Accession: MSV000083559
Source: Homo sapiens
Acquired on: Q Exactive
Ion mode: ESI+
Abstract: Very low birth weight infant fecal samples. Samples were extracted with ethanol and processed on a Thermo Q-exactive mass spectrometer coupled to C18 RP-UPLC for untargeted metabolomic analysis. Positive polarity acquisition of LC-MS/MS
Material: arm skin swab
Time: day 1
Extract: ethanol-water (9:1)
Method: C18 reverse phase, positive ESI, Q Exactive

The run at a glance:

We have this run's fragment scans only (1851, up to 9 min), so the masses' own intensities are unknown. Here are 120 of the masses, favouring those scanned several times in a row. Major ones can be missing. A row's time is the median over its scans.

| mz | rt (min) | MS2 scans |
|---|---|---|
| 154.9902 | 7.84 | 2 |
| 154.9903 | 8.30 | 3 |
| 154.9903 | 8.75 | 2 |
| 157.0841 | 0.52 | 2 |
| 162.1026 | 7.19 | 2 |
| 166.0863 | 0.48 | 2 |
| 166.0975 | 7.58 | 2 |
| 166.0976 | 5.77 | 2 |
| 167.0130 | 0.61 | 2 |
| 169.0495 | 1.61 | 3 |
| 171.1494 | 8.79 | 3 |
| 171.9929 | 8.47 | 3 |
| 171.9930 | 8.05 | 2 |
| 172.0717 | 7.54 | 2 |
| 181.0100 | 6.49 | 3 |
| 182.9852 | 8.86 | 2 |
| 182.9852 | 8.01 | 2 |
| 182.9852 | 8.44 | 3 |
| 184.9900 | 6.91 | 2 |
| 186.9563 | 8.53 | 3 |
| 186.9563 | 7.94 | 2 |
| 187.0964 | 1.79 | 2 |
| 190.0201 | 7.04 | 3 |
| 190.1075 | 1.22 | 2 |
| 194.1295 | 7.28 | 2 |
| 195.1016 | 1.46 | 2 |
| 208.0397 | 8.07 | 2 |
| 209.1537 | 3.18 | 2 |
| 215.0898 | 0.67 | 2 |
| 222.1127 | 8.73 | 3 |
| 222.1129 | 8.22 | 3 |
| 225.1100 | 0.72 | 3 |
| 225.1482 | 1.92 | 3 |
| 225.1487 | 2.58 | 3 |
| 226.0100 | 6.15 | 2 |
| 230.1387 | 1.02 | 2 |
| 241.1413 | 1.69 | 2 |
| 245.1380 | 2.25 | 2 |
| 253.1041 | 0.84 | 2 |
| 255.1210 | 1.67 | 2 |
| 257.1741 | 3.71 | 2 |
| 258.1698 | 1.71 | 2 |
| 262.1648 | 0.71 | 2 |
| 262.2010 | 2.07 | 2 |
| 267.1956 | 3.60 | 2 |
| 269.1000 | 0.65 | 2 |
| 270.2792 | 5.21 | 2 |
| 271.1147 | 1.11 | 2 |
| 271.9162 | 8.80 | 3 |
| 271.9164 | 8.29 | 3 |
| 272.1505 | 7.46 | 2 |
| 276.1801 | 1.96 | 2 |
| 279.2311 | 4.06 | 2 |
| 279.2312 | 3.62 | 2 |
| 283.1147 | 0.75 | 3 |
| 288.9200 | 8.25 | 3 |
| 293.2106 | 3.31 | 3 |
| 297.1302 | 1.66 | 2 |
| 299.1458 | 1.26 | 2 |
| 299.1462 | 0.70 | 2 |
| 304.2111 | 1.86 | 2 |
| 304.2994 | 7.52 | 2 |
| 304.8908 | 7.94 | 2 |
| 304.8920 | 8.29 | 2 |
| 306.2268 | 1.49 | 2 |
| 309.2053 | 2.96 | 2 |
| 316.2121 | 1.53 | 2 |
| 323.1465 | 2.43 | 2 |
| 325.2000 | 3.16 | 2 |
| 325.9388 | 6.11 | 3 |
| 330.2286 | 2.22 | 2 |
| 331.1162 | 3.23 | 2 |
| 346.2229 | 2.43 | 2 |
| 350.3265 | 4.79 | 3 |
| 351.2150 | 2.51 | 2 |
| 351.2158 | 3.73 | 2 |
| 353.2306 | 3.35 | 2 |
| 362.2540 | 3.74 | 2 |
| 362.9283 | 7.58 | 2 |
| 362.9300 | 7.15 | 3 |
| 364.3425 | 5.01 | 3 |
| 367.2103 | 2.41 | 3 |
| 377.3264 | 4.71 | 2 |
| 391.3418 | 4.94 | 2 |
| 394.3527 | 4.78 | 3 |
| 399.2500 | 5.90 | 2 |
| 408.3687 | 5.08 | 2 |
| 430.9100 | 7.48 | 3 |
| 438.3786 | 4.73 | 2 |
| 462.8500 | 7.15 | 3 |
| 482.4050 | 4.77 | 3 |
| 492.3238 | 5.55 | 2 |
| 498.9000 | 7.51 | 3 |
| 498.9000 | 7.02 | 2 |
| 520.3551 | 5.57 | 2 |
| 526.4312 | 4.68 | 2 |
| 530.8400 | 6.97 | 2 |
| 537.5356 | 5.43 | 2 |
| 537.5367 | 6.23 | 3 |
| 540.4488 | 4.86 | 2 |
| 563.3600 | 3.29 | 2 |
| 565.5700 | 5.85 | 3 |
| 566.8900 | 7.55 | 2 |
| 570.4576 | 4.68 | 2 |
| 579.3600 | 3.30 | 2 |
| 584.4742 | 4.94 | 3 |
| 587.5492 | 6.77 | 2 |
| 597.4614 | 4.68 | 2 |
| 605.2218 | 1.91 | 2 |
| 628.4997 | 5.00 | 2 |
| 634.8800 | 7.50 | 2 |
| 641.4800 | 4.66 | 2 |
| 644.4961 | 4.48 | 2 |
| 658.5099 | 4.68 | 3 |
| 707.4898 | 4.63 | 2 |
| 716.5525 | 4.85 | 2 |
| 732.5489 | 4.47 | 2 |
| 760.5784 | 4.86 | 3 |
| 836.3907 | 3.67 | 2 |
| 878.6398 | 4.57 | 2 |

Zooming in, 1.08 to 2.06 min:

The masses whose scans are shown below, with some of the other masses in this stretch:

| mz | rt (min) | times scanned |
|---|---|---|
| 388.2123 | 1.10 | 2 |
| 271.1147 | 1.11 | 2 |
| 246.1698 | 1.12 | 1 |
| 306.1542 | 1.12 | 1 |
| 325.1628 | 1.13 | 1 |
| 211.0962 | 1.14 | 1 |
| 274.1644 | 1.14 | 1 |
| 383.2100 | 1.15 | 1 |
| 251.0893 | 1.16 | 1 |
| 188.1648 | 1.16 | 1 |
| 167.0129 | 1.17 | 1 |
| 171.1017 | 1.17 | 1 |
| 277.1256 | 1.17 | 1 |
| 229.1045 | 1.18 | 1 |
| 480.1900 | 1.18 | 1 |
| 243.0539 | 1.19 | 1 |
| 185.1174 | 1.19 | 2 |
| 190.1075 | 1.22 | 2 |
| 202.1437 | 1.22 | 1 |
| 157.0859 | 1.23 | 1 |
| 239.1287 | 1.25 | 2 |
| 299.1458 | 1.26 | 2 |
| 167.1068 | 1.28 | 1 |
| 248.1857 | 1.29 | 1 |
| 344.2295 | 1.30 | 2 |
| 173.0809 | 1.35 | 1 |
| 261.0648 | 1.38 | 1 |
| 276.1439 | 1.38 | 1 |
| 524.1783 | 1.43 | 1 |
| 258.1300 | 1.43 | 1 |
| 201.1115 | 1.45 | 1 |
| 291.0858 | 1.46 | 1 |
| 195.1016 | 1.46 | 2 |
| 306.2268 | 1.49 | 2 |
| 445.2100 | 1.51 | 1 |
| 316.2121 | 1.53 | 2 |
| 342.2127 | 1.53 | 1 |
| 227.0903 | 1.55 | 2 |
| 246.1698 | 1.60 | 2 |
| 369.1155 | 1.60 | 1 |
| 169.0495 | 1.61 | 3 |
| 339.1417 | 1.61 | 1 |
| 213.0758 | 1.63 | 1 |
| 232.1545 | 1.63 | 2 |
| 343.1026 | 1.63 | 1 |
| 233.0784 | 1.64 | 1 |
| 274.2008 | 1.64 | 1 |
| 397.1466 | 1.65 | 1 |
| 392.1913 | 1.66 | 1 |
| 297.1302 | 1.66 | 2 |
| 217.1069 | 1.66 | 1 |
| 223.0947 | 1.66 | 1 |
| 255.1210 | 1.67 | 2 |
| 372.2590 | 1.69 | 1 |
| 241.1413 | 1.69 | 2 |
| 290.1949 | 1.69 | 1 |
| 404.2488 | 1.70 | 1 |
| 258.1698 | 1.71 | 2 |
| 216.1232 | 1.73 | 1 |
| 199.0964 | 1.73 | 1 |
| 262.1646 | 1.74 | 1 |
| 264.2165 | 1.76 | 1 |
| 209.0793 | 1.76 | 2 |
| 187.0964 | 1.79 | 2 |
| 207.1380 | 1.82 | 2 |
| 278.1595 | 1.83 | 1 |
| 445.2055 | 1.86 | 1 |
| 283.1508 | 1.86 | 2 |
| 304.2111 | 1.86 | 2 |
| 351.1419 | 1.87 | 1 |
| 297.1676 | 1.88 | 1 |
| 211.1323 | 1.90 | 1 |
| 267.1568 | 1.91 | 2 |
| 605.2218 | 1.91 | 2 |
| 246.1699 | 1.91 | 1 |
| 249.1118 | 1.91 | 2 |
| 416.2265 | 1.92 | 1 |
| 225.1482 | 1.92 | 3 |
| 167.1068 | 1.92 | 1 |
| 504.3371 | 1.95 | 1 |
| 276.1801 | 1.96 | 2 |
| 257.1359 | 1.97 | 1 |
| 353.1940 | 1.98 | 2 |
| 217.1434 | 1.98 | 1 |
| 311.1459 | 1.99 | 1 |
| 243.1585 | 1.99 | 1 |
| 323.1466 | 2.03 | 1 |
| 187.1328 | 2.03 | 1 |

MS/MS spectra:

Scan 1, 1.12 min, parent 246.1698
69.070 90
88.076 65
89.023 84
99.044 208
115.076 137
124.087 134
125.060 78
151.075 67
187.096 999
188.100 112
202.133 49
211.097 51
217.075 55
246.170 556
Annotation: C12H24NO4+; most likely C12H24NO4 as [M]+. No structure assigned.
Candidates for C12H24NO4 [M]+, with the chance of each:
- 0.12 2-(6-carboxyhexanoyloxy)ethyl-trimethylazanium, C[N+](C)(C)CCOC(=O)CCCCCC(=O)O (in silico)
- 0.88 something else
Annotated peaks:
- 246.170 C12H24NO4+ (precursor)
- 187.096 C9H15O4+
- 151.075 C9H11O2+
- 125.060 C7H9O2+
- 115.076 C6H11O2+
- 99.044 C5H7O2+
- 89.023 C3H5O3+
- 88.076 C4H10NO+
- 69.070 C5H9+

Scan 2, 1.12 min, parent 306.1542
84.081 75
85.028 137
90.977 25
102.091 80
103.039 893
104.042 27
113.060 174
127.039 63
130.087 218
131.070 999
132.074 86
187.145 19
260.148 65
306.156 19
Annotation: Ion formula probably C13H24NO7+.
Annotated peaks:
- 306.156 C13H24NO7+ (precursor)
- 260.148 C12H22NO5+
- 131.070 C6H11O3+
- 130.087 C6H12NO2+
- 127.039 C6H7O3+
- 113.060 C6H9O2+
- 103.039 C4H7O3+
- 102.091 C5H12NO+
- 85.028 C4H5O2+
- 84.081 C5H10N+

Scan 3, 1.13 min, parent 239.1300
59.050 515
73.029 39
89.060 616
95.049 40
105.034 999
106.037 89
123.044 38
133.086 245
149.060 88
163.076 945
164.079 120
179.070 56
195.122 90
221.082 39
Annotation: Low-mass fragments fit 89.060 C4H9O2+, 59.050 C3H7O+.

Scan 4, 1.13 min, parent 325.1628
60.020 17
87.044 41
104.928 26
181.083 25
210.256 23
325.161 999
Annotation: Ion formula probably C15H26NaO6+. This scan alone may not settle the call.
Annotated peaks:
- 325.161 C15H26NaO6+ (precursor)
- 181.083 C8H14NaO3+
- 87.044 C4H7O2+

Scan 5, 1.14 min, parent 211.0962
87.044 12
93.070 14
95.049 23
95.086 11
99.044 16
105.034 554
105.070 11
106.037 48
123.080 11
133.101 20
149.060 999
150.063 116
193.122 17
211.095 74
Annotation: [M+H]+ of C11H14O4; a weak lead is 2-(2-Hydroxyethoxy)ethyl benzoate, O=C(OCCOCCO)c1ccccc1 or something close to it. Likely class: Benzene and substituted derivatives.
Candidates for C11H14O4 [M+H]+, with the chance of each:
- 0.44 2-(2-Hydroxyethoxy)ethyl benzoate, O=C(OCCOCCO)c1ccccc1
- 0.56 something else
Annotated peaks:
- 211.095 C11H15O4+ (precursor)
- 149.060 C9H9O2+
- 105.034 C7H5O+

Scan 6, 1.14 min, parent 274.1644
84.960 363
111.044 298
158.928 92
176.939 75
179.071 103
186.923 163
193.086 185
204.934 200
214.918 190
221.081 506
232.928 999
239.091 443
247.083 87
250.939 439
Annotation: Ion formula probably C13H24NO5+. Much of the strong signal is not assigned to this ion.

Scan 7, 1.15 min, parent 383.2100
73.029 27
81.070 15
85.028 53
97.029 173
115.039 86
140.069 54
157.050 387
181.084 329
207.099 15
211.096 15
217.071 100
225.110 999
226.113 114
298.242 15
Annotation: Low-mass fragments fit 115.039 C5H7O3+, 85.028 C4H5O2+.

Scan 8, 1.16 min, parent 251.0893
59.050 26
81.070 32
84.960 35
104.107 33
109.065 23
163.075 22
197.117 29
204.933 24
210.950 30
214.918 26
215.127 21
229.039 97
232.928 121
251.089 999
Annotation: Ion formula probably C11H16NaO5+. This scan alone may not settle the call.

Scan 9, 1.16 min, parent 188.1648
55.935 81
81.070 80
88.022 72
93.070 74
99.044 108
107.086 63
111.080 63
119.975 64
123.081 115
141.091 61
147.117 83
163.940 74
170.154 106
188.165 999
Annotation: Ion formula C10H22NO2+; adduct and structure open.

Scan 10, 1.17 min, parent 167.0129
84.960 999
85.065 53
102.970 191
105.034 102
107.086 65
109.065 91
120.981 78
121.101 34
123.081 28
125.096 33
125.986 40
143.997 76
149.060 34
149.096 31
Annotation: Probably not a sample metabolite as such: calcium adduct ion, CaC5H7N2O2+.

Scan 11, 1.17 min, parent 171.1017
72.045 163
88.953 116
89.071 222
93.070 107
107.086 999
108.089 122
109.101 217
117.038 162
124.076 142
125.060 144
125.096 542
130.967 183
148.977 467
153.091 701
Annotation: Ion formula C9H15O3+; adduct and structure open. This scan alone may not settle the call.
Annotated peaks:
- 153.091 C9H13O2+
- 125.096 C8H13O+
- 125.060 C7H9O2+
- 109.101 C8H13+
- 107.086 C8H11+
- 93.070 C7H9+

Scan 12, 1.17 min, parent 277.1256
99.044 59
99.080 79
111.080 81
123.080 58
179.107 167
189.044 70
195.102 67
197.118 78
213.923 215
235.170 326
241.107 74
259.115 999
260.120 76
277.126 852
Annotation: C10H22NaO7+; most likely C10H22O7 as [M+Na]+. No structure assigned. This scan alone may not settle the call.
Annotated peaks:
- 277.126 C10H22NaO7+ (precursor)
- 259.115 C10H20NaO6+
- 123.080 C8H11O+
- 111.080 C7H11O+
- 99.080 C6H11O+
- 99.044 C5H7O2+

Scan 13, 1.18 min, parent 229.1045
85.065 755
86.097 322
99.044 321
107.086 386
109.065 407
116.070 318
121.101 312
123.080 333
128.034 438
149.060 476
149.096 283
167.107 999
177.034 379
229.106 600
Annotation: Low-mass fragments fit 86.097 C5H12N+.

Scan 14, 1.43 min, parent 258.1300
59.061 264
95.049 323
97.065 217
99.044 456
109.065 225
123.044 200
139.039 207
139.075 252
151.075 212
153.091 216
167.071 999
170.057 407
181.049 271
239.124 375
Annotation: Low-mass fragments fit 59.061 C2H7N2+.

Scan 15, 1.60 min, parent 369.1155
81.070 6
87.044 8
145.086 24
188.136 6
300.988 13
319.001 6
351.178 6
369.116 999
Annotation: C15H22NaO9+; most likely C15H22O9 as [M+Na]+. No structure assigned. This scan alone may not settle the call.
Annotated peaks:
- 369.116 C15H22NaO9+ (precursor)
- 145.086 C7H13O3+
- 87.044 C4H7O2+
- 81.070 C6H9+

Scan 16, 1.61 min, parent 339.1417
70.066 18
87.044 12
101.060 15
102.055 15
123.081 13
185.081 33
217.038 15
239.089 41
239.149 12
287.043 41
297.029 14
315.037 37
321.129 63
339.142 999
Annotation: Low-mass fragments fit 123.081 C8H11O+, 102.055 C4H8NO2+, 87.044 C4H7O2+, 70.066 C4H8N+.

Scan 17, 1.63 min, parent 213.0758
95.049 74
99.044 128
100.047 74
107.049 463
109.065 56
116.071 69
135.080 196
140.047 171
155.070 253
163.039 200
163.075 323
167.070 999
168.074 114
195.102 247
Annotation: Tentatively Danielone, COc1cc(C(=O)CO)cc(OC)c1O (C10H12O5, [M+H]+). Likely class: Organooxygen compounds.
Candidates for C10H12O5 [M+H]+, with the chance of each:
- 0.58 Danielone, COc1cc(C(=O)CO)cc(OC)c1O
- 0.42 something else
Annotated peaks:
- 167.070 C9H11O3+
- 163.039 C9H7O3+
- 155.070 C8H11O3+
- 140.047 C7H8O3+•
- 135.080 C9H11O+
- 109.065 C7H9O+
- 107.049 C7H7O+
- 99.044 C5H7O2+
- 95.049 C6H7O+

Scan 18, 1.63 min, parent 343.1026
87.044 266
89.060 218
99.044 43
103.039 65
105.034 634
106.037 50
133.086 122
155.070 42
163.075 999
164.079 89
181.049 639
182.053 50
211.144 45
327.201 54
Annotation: [M+H-H2O]+ of C15H20O10; a weak lead is COc1cc(C(=O)OCC2OC(O)C(O)C(O)C2O)cc(OC)c1O or something close to it.
Annotated peaks:
- 181.049 C9H9O4+
- 163.075 C10H11O2+
- 155.070 C8H11O3+
- 133.086 C6H13O3+
- 105.034 C7H5O+
- 103.039 C4H7O3+
- 99.044 C5H7O2+
- 89.060 C4H9O2+
- 87.044 C4H7O2+

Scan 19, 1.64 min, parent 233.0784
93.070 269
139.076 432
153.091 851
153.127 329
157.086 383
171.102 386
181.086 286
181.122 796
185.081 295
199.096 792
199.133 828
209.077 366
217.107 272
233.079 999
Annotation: Ion formula probably C11H14NaO4+. This scan alone may not settle the call.

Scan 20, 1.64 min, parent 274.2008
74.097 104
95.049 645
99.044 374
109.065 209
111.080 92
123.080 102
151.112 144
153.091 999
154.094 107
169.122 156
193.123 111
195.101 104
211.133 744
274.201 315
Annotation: Ion formula probably C14H28NO4+. This scan alone may not settle the call.
Annotated peaks:
- 274.201 C14H28NO4+ (precursor)
- 211.133 C12H19O3+
- 193.123 C12H17O2+
- 169.122 C10H17O2+
- 123.080 C8H11O+
- 111.080 C7H11O+
- 109.065 C7H9O+
- 99.044 C5H7O2+
- 95.049 C6H7O+

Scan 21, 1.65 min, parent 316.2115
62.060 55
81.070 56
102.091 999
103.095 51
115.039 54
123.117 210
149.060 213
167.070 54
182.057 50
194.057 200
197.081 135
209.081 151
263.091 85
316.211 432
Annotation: C16H30NO5+; most likely C16H29NO5 as [M+H]+. No structure assigned. This scan alone may not settle the call.
Candidates for C16H29NO5 [M+H]+, with the chance of each:
- 0.40 COC(=O)CCC(=O)OCCN1C(C)(C)CC(O)CC1(C)C
- 0.04 C=C(CC(=O)OC)OOCCN1C(C)(C)CC(O)CC1(C)C
- 0.56 something else
Annotated peaks:
- 316.211 C16H30NO5+ (precursor)
- 167.070 C9H11O3+
- 149.060 C9H9O2+
- 123.117 C9H15+
- 115.039 C5H7O3+
- 102.091 C5H12NO+
- 81.070 C6H9+
- 62.060 C2H8NO+

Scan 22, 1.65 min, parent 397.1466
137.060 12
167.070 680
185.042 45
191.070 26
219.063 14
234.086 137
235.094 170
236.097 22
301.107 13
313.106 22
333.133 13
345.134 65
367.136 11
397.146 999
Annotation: [M+Na]+ of C17H26O9; a weak lead is Dihydrosyringin, COc1cc(CCCO)cc(OC)c1OC1OC(CO)C(O)C(O)C1O or something close to it.
Candidates for C17H26O9 [M+Na]+, with the chance of each:
- 0.41 Dihydrosyringin, COc1cc(CCCO)cc(OC)c1OC1OC(CO)C(O)C(O)C1O
- 0.59 something else
Annotated peaks:
- 397.146 C17H26NaO9+ (precursor)
- 235.094 C11H16NaO4+
- 234.086 C11H15NaO4+•
- 185.042 C6H10NaO5+
- 167.070 C9H11O3+

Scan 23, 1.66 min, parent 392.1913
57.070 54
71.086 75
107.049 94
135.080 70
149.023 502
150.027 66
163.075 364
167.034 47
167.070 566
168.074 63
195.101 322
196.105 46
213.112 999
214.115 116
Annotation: Comes out with scan 22, and together they fit one molecule, C17H26O9, as [M+Na]+ there and [M+NH4]+ here. [M+NH4]+ of C17H26O9; a weak lead is Dihydrosyringin, COc1cc(CCCO)cc(OC)c1OC1OC(CO)C(O)C(O)C1O or something close to it. Likely class: Organooxygen compounds.
Annotated peaks:
- 213.112 C11H17O4+
- 195.101 C11H15O3+
- 167.070 C9H11O3+
- 167.034 C8H7O4+
- 163.075 C10H11O2+
- 149.023 C8H5O3+
- 135.080 C9H11O+
- 107.049 C7H7O+
- 71.086 C5H11+
- 57.070 C4H9+

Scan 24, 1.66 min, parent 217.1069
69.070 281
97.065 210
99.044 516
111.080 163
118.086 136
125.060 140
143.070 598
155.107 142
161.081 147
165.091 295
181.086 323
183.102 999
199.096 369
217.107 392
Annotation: C10H17O5+; most likely C10H16O5 as [M+H]+. No structure assigned.
Annotated peaks:
- 217.107 C10H17O5+ (precursor)
- 199.096 C10H15O4+
- 181.086 C10H13O3+
- 161.081 C7H13O4+
- 155.107 C9H15O2+
- 143.070 C7H11O3+
- 125.060 C7H9O2+
- 111.080 C7H11O+
- 99.044 C5H7O2+
- 97.065 C6H9O+
- 69.070 C5H9+

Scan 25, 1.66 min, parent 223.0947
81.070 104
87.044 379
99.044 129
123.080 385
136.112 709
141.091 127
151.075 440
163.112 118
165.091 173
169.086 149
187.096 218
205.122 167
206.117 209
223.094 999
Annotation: C10H16NaO4+; most likely C10H16O4 as [M+Na]+. No structure assigned. This scan alone may not settle the call.
Annotated peaks:
- 223.094 C10H16NaO4+ (precursor)
- 187.096 C9H15O4+
- 169.086 C9H13O3+
- 165.091 C10H13O2+
- 151.075 C9H11O2+
- 141.091 C8H13O2+
- 123.080 C8H11O+
- 99.044 C5H7O2+
- 87.044 C4H7O2+
- 81.070 C6H9+

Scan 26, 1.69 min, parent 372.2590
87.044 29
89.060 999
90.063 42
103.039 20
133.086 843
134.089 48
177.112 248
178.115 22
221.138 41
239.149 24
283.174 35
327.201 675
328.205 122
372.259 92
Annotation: C16H38NO8+; most likely C16H34O8 as [M+NH4]+. No structure assigned.
Annotated peaks:
- 372.259 C16H38NO8+ (precursor)
- 327.201 C14H31O8+
- 177.112 C8H17O4+
- 133.086 C6H13O3+
- 89.060 C4H9O2+

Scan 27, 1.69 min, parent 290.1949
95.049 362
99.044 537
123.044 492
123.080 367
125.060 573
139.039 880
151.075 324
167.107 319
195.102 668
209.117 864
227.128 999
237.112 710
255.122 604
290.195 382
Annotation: Ion formula probably C14H28NO5+. This scan alone may not settle the call.
Annotated peaks:
- 290.195 C14H28NO5+ (precursor)
- 227.128 C12H19O4+
- 209.117 C12H17O3+
- 195.102 C11H15O3+
- 151.075 C9H11O2+
- 139.039 C7H7O3+
- 125.060 C7H9O2+
- 123.080 C8H11O+
- 123.044 C7H7O2+
- 99.044 C5H7O2+
- 95.049 C6H7O+

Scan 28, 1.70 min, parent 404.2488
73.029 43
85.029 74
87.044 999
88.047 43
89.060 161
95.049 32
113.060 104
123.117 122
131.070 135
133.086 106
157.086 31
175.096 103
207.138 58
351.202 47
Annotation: Ion formula probably C16H38NO10+. This ion alone may not settle the call.
Annotated peaks:
- 351.202 C16H31O8+
- 207.138 C13H19O2+
- 175.096 C8H15O4+
- 133.086 C6H13O3+
- 131.070 C6H11O3+
- 123.117 C9H15+
- 113.060 C6H9O2+
- 89.060 C4H9O2+
- 87.044 C4H7O2+
- 85.029 C4H5O2+
- 73.029 C3H5O2+

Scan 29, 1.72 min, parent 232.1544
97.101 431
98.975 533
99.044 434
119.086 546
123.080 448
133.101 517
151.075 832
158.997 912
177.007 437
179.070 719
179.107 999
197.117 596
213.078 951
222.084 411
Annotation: C11H22NO4+; most likely C11H18O4 as [M+NH4]+. No structure assigned.
Annotated peaks:
- 197.117 C11H17O3+
- 179.107 C11H15O2+
- 151.075 C9H11O2+
- 133.101 C10H13+
- 123.080 C8H11O+
- 119.086 C9H11+
- 99.044 C5H7O2+
- 97.101 C7H13+

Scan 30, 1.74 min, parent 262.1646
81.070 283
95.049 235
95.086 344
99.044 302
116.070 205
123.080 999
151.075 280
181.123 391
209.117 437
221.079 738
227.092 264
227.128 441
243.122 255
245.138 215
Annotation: Ion formula probably C12H24NO5+. This scan alone may not settle the call.
Annotated peaks:
- 245.138 C12H21O5+
- 227.128 C12H19O4+
- 209.117 C12H17O3+
- 181.123 C11H17O2+
- 151.075 C9H11O2+
- 123.080 C8H11O+
- 99.044 C5H7O2+
- 95.086 C7H11+
- 95.049 C6H7O+
- 81.070 C6H9+

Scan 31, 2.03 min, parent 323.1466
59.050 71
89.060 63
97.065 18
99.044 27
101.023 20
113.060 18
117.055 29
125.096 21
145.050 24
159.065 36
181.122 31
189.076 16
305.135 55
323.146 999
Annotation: C15H24NaO6+; most likely C15H24O6 as [M+Na]+. No structure assigned.
Annotated peaks:
- 323.146 C15H24NaO6+ (precursor)
- 305.135 C15H22NaO5+
- 189.076 C8H13O5+
- 181.122 C11H17O2+
- 159.065 C7H11O4+
- 145.050 C6H9O4+
- 125.096 C8H13O+
- 117.055 C5H9O3+
- 113.060 C6H9O2+
- 101.023 C4H5O3+
- 99.044 C5H7O2+
- 97.065 C6H9O+
- 89.060 C4H9O2+
- 59.050 C3H7O+

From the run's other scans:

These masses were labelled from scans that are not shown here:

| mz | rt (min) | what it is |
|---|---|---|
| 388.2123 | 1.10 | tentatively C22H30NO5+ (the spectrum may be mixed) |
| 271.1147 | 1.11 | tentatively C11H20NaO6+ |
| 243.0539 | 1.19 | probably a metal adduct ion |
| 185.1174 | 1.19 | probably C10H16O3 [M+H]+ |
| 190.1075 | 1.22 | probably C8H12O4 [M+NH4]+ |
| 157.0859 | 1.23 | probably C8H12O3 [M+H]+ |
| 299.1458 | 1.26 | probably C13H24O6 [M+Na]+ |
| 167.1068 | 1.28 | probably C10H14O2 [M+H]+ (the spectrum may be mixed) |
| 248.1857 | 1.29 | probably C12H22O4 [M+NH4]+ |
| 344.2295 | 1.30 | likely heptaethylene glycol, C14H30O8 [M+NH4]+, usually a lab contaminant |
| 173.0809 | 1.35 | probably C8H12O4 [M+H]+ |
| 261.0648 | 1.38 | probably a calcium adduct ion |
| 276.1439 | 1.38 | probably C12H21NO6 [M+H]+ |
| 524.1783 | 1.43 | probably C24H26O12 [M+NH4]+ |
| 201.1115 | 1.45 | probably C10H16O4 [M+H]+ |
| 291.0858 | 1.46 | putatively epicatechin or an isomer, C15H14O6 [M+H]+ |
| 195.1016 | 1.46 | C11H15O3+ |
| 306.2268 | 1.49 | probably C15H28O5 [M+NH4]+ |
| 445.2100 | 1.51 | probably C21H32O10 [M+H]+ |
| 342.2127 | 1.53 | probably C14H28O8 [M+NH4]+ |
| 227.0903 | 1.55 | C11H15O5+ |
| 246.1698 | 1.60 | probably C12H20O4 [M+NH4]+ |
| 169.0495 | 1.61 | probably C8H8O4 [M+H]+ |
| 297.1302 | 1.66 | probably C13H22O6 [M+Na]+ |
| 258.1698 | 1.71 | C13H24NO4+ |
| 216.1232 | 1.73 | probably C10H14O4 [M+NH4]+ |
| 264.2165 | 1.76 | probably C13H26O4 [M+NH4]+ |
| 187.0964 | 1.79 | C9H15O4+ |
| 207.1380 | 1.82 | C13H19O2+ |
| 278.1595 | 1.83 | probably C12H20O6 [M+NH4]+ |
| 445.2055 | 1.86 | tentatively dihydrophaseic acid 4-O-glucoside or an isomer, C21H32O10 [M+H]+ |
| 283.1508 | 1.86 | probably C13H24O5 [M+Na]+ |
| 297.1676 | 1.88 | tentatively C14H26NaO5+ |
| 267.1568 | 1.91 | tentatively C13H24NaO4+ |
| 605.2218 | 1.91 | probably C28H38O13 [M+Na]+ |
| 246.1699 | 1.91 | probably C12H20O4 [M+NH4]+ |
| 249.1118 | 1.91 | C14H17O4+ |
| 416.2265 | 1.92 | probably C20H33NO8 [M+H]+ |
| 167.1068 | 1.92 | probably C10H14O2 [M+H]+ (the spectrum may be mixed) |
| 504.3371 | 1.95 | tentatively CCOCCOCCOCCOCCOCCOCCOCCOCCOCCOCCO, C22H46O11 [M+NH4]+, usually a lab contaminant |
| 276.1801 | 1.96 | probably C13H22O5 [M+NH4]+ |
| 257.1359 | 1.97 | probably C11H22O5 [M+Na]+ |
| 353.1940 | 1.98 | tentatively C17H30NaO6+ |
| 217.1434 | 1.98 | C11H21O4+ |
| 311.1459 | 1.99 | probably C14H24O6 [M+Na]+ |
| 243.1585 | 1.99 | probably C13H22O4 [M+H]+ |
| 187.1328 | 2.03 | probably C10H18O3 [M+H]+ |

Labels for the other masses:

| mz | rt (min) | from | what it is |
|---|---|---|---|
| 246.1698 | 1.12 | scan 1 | probably C12H24NO4 [M]+ |
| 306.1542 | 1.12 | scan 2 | tentatively C13H24NO7+ |
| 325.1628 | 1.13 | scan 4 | tentatively C15H26NaO6+ |
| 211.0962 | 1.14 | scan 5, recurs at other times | tentatively 2-(2-Hydroxyethoxy)ethyl benzoate or an isomer, C11H14O4 [M+H]+, usually a lab contaminant (perhaps background, or a peak's tail) |
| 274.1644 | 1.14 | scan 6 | tentatively C13H24NO5+ (the spectrum may be mixed) |
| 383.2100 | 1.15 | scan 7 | unknown |
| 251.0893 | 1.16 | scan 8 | tentatively C11H16NaO5+ |
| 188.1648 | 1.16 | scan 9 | probably C10H22NO2+ |
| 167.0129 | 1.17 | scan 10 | probably a calcium adduct ion |
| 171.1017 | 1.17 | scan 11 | probably C9H15O3+ |
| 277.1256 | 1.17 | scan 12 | probably C10H22O7 [M+Na]+ |
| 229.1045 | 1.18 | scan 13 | unknown |
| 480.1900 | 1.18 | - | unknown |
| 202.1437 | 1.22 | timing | probably [M+NH4]+ of the molecule that gives 185.1174 (C10H16O3) |
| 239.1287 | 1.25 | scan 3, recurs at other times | unknown (perhaps background, or a peak's tail) |
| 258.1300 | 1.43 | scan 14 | unknown |
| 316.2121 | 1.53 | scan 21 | probably C16H29NO5 [M+H]+ |
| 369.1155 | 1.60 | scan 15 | probably C15H22O9 [M+Na]+ |
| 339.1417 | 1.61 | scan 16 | unknown |
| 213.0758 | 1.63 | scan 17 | tentatively Danielone, C10H12O5 [M+H]+ |
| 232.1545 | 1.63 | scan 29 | probably C11H18O4 [M+NH4]+ |
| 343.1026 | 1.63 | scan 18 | tentatively COc1cc(C(=O)OCC2OC(O)C(O)C(O)C2O)cc(OC)c1O or an isomer, C15H20O10 [M+H-H2O]+ |
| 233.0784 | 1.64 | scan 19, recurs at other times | tentatively C11H14NaO4+ (perhaps background, or a peak's tail) |
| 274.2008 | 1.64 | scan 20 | tentatively C14H28NO4+ |
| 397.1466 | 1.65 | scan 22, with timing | probably [M+Na]+ of the molecule that gives 392.1913 (tentatively Dihydrosyringin or an isomer) |
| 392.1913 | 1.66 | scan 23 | tentatively Dihydrosyringin or an isomer, C17H26O9 [M+NH4]+ |
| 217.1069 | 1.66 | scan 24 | probably C10H16O5 [M+H]+ |
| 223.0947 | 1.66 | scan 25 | probably C10H16O4 [M+Na]+ |
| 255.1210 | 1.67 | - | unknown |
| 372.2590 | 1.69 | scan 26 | probably C16H34O8 [M+NH4]+, in a PEG-type series, so probably a contaminant |
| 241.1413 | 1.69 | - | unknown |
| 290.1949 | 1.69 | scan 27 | tentatively C14H28NO5+ |
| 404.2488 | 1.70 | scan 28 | tentatively C16H38NO10+, in a PEG-type series, so probably a contaminant |
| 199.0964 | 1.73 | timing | probably [M+H-H2O]+ of the molecule that gives 217.1069 (C10H16O5) |
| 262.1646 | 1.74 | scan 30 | tentatively C12H24NO5+ |
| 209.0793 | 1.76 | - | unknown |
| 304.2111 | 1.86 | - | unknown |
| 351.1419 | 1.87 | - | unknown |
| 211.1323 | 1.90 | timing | probably [M+H-H2O]+ of the molecule that gives 246.1699 (C12H20O4) |
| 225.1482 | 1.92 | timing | probably [M+H-H2O]+ of the molecule that gives 243.1585 (C13H22O4) |
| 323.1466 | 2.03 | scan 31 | probably C15H24O6 [M+Na]+ |

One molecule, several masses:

- At 1.19 min, 2 masses probably come from one molecule, C10H16O3: 185.1174 [M+H]+ and 202.1437 [M+NH4]+.
- At 1.66 min, 2 masses probably come from one molecule, tentatively Dihydrosyringin or an isomer (C17H26O9): 392.1913 [M+NH4]+ and 397.1466 [M+Na]+.
- At 1.66 min, 2 masses probably come from one molecule, C10H16O5: 217.1069 [M+H]+ and 199.0964 [M+H-H2O]+.
- At 1.91 min, 2 masses probably come from one molecule, C12H20O4: 246.1699 [M+NH4]+ and 211.1323 [M+H-H2O]+.
- At 1.99 min, 2 masses probably come from one molecule, C13H22O4: 243.1585 [M+H]+ and 225.1482 [M+H-H2O]+.